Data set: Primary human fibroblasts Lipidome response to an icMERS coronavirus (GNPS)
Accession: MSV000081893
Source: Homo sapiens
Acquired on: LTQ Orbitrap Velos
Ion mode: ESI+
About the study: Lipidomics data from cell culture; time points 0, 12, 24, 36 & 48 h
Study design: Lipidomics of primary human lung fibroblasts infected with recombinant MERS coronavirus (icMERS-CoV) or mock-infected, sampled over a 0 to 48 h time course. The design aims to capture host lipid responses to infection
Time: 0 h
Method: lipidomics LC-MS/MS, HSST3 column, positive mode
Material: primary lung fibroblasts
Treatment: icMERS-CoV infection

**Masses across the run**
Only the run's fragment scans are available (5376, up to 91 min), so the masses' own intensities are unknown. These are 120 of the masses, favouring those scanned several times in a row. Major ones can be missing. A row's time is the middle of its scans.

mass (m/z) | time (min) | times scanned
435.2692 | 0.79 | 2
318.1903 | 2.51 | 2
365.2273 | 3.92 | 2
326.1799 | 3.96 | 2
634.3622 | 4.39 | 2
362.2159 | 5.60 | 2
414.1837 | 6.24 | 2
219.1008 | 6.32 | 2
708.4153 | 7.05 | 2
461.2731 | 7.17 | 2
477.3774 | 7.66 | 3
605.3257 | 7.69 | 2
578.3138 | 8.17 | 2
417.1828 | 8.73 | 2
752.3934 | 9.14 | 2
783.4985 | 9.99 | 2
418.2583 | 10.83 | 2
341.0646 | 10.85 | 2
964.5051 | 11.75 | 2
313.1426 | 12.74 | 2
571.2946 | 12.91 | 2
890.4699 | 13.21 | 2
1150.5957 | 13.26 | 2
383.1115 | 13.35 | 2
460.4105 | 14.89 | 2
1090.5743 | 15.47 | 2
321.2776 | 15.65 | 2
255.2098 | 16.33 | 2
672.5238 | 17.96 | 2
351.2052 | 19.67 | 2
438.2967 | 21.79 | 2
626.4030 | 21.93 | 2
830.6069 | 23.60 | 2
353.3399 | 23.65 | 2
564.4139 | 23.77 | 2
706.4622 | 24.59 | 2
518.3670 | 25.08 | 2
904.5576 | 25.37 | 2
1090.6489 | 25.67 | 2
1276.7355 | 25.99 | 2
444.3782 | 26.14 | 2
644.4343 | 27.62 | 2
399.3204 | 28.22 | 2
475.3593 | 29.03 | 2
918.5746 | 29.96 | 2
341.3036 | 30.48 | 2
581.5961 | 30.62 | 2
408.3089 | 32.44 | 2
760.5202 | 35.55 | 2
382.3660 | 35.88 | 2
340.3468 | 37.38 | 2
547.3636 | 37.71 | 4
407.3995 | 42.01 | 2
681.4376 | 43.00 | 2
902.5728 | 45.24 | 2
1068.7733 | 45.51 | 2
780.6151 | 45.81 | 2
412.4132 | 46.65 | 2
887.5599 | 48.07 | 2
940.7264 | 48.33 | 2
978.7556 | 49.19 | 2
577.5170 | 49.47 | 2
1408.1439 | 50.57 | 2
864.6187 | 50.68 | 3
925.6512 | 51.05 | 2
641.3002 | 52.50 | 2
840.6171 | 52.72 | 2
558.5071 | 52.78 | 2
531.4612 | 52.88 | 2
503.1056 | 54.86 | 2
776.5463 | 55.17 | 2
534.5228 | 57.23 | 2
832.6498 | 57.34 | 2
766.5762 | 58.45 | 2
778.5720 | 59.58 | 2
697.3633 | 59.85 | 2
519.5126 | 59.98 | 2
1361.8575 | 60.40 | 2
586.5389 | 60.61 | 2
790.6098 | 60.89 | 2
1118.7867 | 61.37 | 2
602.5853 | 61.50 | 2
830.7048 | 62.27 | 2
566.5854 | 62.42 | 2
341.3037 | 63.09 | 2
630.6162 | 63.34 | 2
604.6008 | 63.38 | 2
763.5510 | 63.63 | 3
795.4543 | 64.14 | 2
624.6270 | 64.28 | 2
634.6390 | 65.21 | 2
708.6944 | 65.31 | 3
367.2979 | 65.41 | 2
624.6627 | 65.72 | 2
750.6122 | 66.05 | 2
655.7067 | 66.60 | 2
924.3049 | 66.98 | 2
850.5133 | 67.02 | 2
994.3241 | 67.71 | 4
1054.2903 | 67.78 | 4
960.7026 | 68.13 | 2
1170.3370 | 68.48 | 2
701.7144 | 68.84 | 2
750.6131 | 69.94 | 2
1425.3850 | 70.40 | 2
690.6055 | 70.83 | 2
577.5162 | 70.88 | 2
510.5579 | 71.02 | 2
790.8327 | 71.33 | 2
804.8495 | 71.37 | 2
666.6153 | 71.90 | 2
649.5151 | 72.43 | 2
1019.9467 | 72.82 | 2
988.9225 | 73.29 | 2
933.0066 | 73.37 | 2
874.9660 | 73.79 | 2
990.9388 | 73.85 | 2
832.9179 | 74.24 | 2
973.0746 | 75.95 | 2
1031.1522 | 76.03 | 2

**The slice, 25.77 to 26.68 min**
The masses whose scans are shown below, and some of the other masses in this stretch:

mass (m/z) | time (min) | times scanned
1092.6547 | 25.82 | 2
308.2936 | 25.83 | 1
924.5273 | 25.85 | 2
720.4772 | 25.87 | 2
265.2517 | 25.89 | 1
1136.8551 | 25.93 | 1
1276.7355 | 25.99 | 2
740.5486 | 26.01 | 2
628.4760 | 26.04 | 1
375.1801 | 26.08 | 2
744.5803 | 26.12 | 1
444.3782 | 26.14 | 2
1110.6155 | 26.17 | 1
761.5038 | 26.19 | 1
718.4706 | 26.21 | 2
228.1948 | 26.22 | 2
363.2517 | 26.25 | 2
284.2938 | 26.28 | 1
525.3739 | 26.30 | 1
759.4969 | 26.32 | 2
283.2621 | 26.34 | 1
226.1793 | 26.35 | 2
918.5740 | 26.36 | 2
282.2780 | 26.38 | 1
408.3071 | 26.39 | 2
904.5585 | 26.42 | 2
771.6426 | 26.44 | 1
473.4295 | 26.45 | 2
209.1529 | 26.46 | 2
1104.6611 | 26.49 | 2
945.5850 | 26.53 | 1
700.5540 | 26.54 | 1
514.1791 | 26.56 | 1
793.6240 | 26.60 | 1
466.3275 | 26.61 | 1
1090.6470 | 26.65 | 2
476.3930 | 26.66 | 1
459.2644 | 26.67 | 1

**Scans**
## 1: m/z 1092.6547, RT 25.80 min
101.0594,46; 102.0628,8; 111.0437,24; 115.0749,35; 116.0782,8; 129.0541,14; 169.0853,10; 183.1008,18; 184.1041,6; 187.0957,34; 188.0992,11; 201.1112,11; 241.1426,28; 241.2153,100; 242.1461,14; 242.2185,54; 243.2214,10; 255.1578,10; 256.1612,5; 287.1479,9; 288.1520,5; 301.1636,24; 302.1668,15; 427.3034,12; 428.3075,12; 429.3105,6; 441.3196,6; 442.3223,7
Low-mass fragments fit 129.0541 C6H9O3+, 115.0749 C6H11O2+, 111.0437 C6H7O2+, 101.0594 C5H9O2+. No formula scored well. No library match.

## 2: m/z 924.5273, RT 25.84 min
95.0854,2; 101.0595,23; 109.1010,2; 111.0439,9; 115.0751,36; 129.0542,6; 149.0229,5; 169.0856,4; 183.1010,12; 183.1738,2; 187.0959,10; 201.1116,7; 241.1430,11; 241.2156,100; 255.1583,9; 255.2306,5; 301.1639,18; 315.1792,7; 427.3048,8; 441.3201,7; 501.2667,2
Best ion formula, uncertain: C48H78NO16+. Estimated probability 0.57.
Assigned peaks:
- 101.0595: C5H9O2+
- 111.0439: C6H7O2+
- 115.0751: C6H11O2+
- 129.0542: C6H9O3+
- 149.0229: C8H5O3+
- 169.0856: C9H13O3+
- 183.1010: C10H15O3+
- 187.0959: C9H15O4+
- 201.1116: C10H17O4+
- 241.1430: C13H21O4+
- 241.2156: C15H29O2+
- 255.1583: C14H23O4+
- 255.2306: C16H31O2+
- 301.1639: C15H25O6+
- 315.1792: C16H27O6+
- 427.3048: C24H43O6+
- 441.3201: C25H45O6+

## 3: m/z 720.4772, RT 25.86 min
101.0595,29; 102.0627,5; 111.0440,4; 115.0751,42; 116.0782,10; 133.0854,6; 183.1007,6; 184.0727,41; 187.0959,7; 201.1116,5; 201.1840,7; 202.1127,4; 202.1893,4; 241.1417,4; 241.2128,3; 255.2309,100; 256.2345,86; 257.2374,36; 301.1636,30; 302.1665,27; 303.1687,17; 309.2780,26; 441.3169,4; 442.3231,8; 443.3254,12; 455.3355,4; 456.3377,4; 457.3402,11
Low-mass fragments fit 133.0854 C6H13O3+, 115.0751 C6H11O2+, 101.0595 C5H9O2+. No formula scored well. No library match.

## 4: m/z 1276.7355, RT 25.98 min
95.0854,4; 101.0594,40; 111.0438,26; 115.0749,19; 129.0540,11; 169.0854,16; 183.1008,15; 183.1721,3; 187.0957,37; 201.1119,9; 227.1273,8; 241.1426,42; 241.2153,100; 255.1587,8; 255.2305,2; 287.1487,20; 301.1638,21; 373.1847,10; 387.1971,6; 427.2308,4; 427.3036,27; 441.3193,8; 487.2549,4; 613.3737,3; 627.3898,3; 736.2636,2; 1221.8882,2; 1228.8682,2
Low-mass fragments fit 115.0749 C6H11O2+, 111.0438 C6H7O2+, 101.0594 C5H9O2+. No formula scored well. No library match.

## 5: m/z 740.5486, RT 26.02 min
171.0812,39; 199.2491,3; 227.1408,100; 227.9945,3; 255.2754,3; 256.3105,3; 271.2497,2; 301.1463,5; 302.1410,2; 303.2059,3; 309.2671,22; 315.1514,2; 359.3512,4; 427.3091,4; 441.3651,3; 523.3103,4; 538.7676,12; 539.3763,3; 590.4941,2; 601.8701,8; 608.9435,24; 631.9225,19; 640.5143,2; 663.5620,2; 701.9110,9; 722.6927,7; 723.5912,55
The ion is C38H78NO12+. A better scan would help confirm this.

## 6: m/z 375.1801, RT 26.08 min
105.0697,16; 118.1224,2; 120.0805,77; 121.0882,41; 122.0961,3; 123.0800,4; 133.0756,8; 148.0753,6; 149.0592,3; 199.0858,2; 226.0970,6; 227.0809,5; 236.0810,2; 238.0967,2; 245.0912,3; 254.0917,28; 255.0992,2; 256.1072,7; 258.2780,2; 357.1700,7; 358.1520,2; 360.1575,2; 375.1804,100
Likely formula C22H22N4O2 ([M+H]+, ion C22H23N4O2+). Estimated probability 0.94.
Chance of each structure for C22H22N4O2 [M+H]+:
- 4,6-bis[(2,4-dimethylphenyl)diazenyl]benzene-1,3-diol, Cc1ccc(N=Nc2cc(N=Nc3ccc(C)cc3C)c(O)cc2O)c(C)c1 (0.10)
- Cc1ccc(NN=c2ccc(=O)c(=NNc3ccc(C)cc3C)c2=O)c(C)c1 (0.10)
- none of these (0.80)
Assigned peaks:
- 105.0697: C8H9+
- 120.0805: C8H10N+
- 121.0882: C8H11N+•
- 123.0800: C8H11O+
- 133.0756: C8H9N2+
- 148.0753: C9H10NO+
- 226.0970: C13H12N3O+
- 227.0809: C13H11N2O2+
- 254.0917: C14H12N3O2+
- 256.1072: C14H14N3O2+
- 357.1700: C22H21N4O+
- 375.1804: precursor

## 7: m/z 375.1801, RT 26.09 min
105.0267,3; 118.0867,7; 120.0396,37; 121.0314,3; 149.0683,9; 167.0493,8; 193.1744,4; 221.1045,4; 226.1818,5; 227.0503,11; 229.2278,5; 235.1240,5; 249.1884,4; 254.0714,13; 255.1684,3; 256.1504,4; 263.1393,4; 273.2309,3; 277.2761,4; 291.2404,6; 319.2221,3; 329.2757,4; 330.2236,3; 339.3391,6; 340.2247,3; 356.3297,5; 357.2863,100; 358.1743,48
The ion is C22H23N4O2+. A better scan would help confirm this.

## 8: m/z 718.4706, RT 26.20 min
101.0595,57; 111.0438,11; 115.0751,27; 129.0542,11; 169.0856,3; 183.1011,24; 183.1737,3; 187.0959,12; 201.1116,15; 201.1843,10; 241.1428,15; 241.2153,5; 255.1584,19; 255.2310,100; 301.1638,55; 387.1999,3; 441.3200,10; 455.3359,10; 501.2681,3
Likely formula C37H64O12 ([M+NH4]+, ion C37H68NO12+). Estimated probability 0.73.
Assigned peaks:
- 101.0595: C5H9O2+
- 111.0438: C6H7O2+
- 115.0751: C6H11O2+
- 129.0542: C6H9O3+
- 183.1011: C10H15O3+
- 187.0959: C9H15O4+
- 201.1116: C10H17O4+
- 201.1843: C12H25O2+
- 241.1428: C13H21O4+
- 241.2153: C15H29O2+
- 255.1584: C14H23O4+
- 255.2310: C16H31O2+
- 301.1638: C15H25O6+
- 441.3200: C25H45O6+
- 455.3359: C26H47O6+

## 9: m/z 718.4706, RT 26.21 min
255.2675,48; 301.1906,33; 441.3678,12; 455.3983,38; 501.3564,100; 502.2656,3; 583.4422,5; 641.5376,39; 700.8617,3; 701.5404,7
Best ion formula, uncertain: C37H68NO12+. A better scan would help confirm this. Much of the strong signal is not assigned to this ion.

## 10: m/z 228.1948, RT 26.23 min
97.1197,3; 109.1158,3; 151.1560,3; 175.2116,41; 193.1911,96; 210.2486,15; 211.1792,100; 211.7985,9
Best ion formula, uncertain: C13H26NO2+. A better scan would help confirm this. Much of the strong signal is not assigned to this ion.

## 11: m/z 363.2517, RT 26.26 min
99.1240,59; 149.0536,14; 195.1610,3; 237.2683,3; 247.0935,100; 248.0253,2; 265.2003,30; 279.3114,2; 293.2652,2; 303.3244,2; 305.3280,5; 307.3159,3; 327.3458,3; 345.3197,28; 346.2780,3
Best ion formula, uncertain: C22H35O4+. Much of the strong signal is not assigned to this ion.

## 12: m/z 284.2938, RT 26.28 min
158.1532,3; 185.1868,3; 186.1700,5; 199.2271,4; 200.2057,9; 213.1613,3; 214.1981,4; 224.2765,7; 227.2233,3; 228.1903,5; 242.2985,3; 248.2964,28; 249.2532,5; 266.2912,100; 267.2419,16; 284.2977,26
Best ion formula, uncertain: C18H38NO+. Much of the strong signal is not assigned to this ion.

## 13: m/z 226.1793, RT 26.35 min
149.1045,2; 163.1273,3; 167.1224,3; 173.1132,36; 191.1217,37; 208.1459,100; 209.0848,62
Best ion formula, uncertain: C13H24NO2+. Much of the strong signal is not assigned to this ion.

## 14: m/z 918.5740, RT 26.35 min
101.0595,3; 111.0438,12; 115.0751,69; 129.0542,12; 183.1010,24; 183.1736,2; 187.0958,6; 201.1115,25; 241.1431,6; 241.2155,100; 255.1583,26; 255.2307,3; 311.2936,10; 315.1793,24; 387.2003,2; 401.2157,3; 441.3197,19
Best ion formula, uncertain: C47H84NO16+. Estimated probability 0.51.
Assigned peaks:
- 111.0438: C6H7O2+
- 115.0751: C6H11O2+
- 129.0542: C6H9O3+
- 183.1010: C10H15O3+
- 187.0958: C9H15O4+
- 201.1115: C10H17O4+
- 241.1431: C13H21O4+
- 241.2155: C15H29O2+
- 255.1583: C14H23O4+
- 311.2936: C20H39O2+
- 315.1793: C16H27O6+
- 441.3197: C25H45O6+

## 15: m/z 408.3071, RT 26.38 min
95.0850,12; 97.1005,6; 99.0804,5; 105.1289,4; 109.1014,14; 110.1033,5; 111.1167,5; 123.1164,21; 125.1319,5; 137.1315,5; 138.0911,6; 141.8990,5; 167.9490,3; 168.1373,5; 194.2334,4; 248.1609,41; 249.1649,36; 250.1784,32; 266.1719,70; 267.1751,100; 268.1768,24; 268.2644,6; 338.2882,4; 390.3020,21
Low-mass fragments fit 138.0911 C8H12NO+, 137.1315 C10H17+, 125.1319 C9H17+, 123.1164 C9H15+, 109.1014 C8H13+, 97.1005 C7H13+, 95.0850 C7H11+. No formula scored well. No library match.

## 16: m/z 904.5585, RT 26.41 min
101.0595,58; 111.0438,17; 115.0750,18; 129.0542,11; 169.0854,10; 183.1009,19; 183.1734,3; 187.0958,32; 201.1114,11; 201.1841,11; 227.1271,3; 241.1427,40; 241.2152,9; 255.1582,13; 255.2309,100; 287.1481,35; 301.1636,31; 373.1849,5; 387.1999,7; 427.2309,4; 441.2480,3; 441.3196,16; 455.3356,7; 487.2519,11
Best ion formula, uncertain: C46H82NO16+. Estimated probability 0.63.
Assigned peaks:
- 101.0595: C5H9O2+
- 111.0438: C6H7O2+
- 115.0750: C6H11O2+
- 129.0542: C6H9O3+
- 169.0854: C9H13O3+
- 183.1009: C10H15O3+
- 187.0958: C9H15O4+
- 201.1114: C10H17O4+
- 201.1841: C12H25O2+
- 241.1427: C13H21O4+
- 241.2152: C15H29O2+
- 255.1582: C14H23O4+
- 255.2309: C16H31O2+
- 287.1481: C14H23O6+
- 301.1636: C15H25O6+
- 373.1849: C18H29O8+
- 387.1999: C19H31O8+
- 441.3196: C25H45O6+
- 455.3356: C26H47O6+
- 487.2519: C24H39O10+

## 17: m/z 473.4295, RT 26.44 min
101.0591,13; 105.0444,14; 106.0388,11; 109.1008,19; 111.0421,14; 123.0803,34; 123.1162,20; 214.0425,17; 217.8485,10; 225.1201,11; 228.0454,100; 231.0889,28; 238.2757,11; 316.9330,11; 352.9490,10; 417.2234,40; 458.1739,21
Low-mass fragments fit 123.1162 C9H15+, 123.0803 C8H11O+, 109.1008 C8H13+, 105.0444 C6H5N2+. No formula scored well. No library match.

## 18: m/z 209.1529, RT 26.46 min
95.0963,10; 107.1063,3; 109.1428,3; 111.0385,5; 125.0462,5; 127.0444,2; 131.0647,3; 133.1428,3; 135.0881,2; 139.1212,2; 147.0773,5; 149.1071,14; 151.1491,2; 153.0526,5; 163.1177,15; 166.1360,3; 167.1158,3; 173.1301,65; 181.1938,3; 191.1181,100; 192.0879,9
The ion is C13H21O2+. A better scan would help confirm this. Much of the strong signal is not assigned to this ion.

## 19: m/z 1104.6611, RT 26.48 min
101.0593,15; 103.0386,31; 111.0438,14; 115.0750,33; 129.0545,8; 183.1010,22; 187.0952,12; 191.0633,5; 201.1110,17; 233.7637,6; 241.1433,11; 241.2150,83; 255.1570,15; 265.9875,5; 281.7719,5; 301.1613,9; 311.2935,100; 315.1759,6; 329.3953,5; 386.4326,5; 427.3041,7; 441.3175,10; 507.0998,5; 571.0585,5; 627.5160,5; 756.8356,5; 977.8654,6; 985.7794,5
Low-mass fragments fit 129.0545 C6H9O3+, 115.0750 C6H11O2+, 111.0438 C6H7O2+, 103.0386 C4H7O3+, 101.0593 C5H9O2+. No formula scored well. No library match.

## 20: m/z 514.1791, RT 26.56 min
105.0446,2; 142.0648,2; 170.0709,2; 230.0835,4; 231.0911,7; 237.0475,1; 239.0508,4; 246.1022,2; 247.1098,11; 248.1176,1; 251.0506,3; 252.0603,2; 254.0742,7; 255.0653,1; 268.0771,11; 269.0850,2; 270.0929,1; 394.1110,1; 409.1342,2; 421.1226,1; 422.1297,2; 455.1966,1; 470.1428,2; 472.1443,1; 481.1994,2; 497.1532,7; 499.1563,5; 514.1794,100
Neutral losses: NH3 to 497.1532. Low-mass fragments fit 170.0709 C10H8N3+, 142.0648 C10H8N+, 105.0446 C6H5N2+. Candidate ion formulas, none certain: C25H28N3O9+ 0.41. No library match.

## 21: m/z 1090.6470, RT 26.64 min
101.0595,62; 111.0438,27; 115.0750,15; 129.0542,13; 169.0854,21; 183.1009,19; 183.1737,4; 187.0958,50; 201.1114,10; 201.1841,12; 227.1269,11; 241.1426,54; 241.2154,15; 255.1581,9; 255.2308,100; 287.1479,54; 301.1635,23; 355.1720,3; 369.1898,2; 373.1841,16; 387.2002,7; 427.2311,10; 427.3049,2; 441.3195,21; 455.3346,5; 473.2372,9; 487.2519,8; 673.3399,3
Low-mass fragments fit 129.0542 C6H9O3+, 115.0750 C6H11O2+, 111.0438 C6H7O2+, 101.0595 C5H9O2+. No formula scored well. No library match.

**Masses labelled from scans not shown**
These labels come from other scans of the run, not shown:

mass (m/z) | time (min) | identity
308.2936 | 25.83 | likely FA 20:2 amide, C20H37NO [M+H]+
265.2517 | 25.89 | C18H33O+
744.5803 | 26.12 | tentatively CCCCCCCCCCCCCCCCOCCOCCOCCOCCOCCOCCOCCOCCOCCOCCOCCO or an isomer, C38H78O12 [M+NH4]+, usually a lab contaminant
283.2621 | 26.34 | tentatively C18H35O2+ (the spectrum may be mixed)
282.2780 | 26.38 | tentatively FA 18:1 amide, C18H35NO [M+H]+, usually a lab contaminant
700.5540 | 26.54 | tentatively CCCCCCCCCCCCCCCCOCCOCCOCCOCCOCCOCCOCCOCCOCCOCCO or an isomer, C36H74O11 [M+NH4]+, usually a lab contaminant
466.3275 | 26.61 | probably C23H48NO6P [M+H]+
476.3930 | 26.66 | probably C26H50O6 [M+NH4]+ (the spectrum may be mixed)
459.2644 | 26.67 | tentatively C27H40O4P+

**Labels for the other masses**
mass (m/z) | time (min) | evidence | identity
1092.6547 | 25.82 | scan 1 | unassigned
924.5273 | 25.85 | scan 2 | tentatively C48H78NO16+
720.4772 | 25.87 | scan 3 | unassigned
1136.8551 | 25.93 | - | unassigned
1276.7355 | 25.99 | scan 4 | unassigned
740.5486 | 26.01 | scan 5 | probably C38H78NO12+
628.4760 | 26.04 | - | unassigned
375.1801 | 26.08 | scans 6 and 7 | probably C22H22N4O2 [M+H]+
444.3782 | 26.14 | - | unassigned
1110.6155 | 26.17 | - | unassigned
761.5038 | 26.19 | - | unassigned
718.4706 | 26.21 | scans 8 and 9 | probably C37H64O12 [M+NH4]+
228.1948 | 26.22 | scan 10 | tentatively C13H26NO2+ (the spectrum may be mixed)
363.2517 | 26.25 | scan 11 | tentatively C22H35O4+ (the spectrum may be mixed)
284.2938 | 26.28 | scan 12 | tentatively C18H38NO+ (the spectrum may be mixed)
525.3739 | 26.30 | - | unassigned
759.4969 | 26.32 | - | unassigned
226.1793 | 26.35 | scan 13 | tentatively C13H24NO2+ (the spectrum may be mixed)
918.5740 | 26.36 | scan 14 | tentatively C47H84NO16+
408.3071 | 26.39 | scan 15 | unassigned
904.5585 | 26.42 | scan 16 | tentatively C46H82NO16+
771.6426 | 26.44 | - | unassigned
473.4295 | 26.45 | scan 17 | unassigned
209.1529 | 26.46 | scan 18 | probably C13H21O2+ (the spectrum may be mixed)
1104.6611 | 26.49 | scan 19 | unassigned
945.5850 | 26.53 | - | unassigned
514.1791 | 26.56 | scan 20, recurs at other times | unassigned (perhaps background, or a peak's tail)
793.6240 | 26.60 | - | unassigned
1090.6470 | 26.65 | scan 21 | unassigned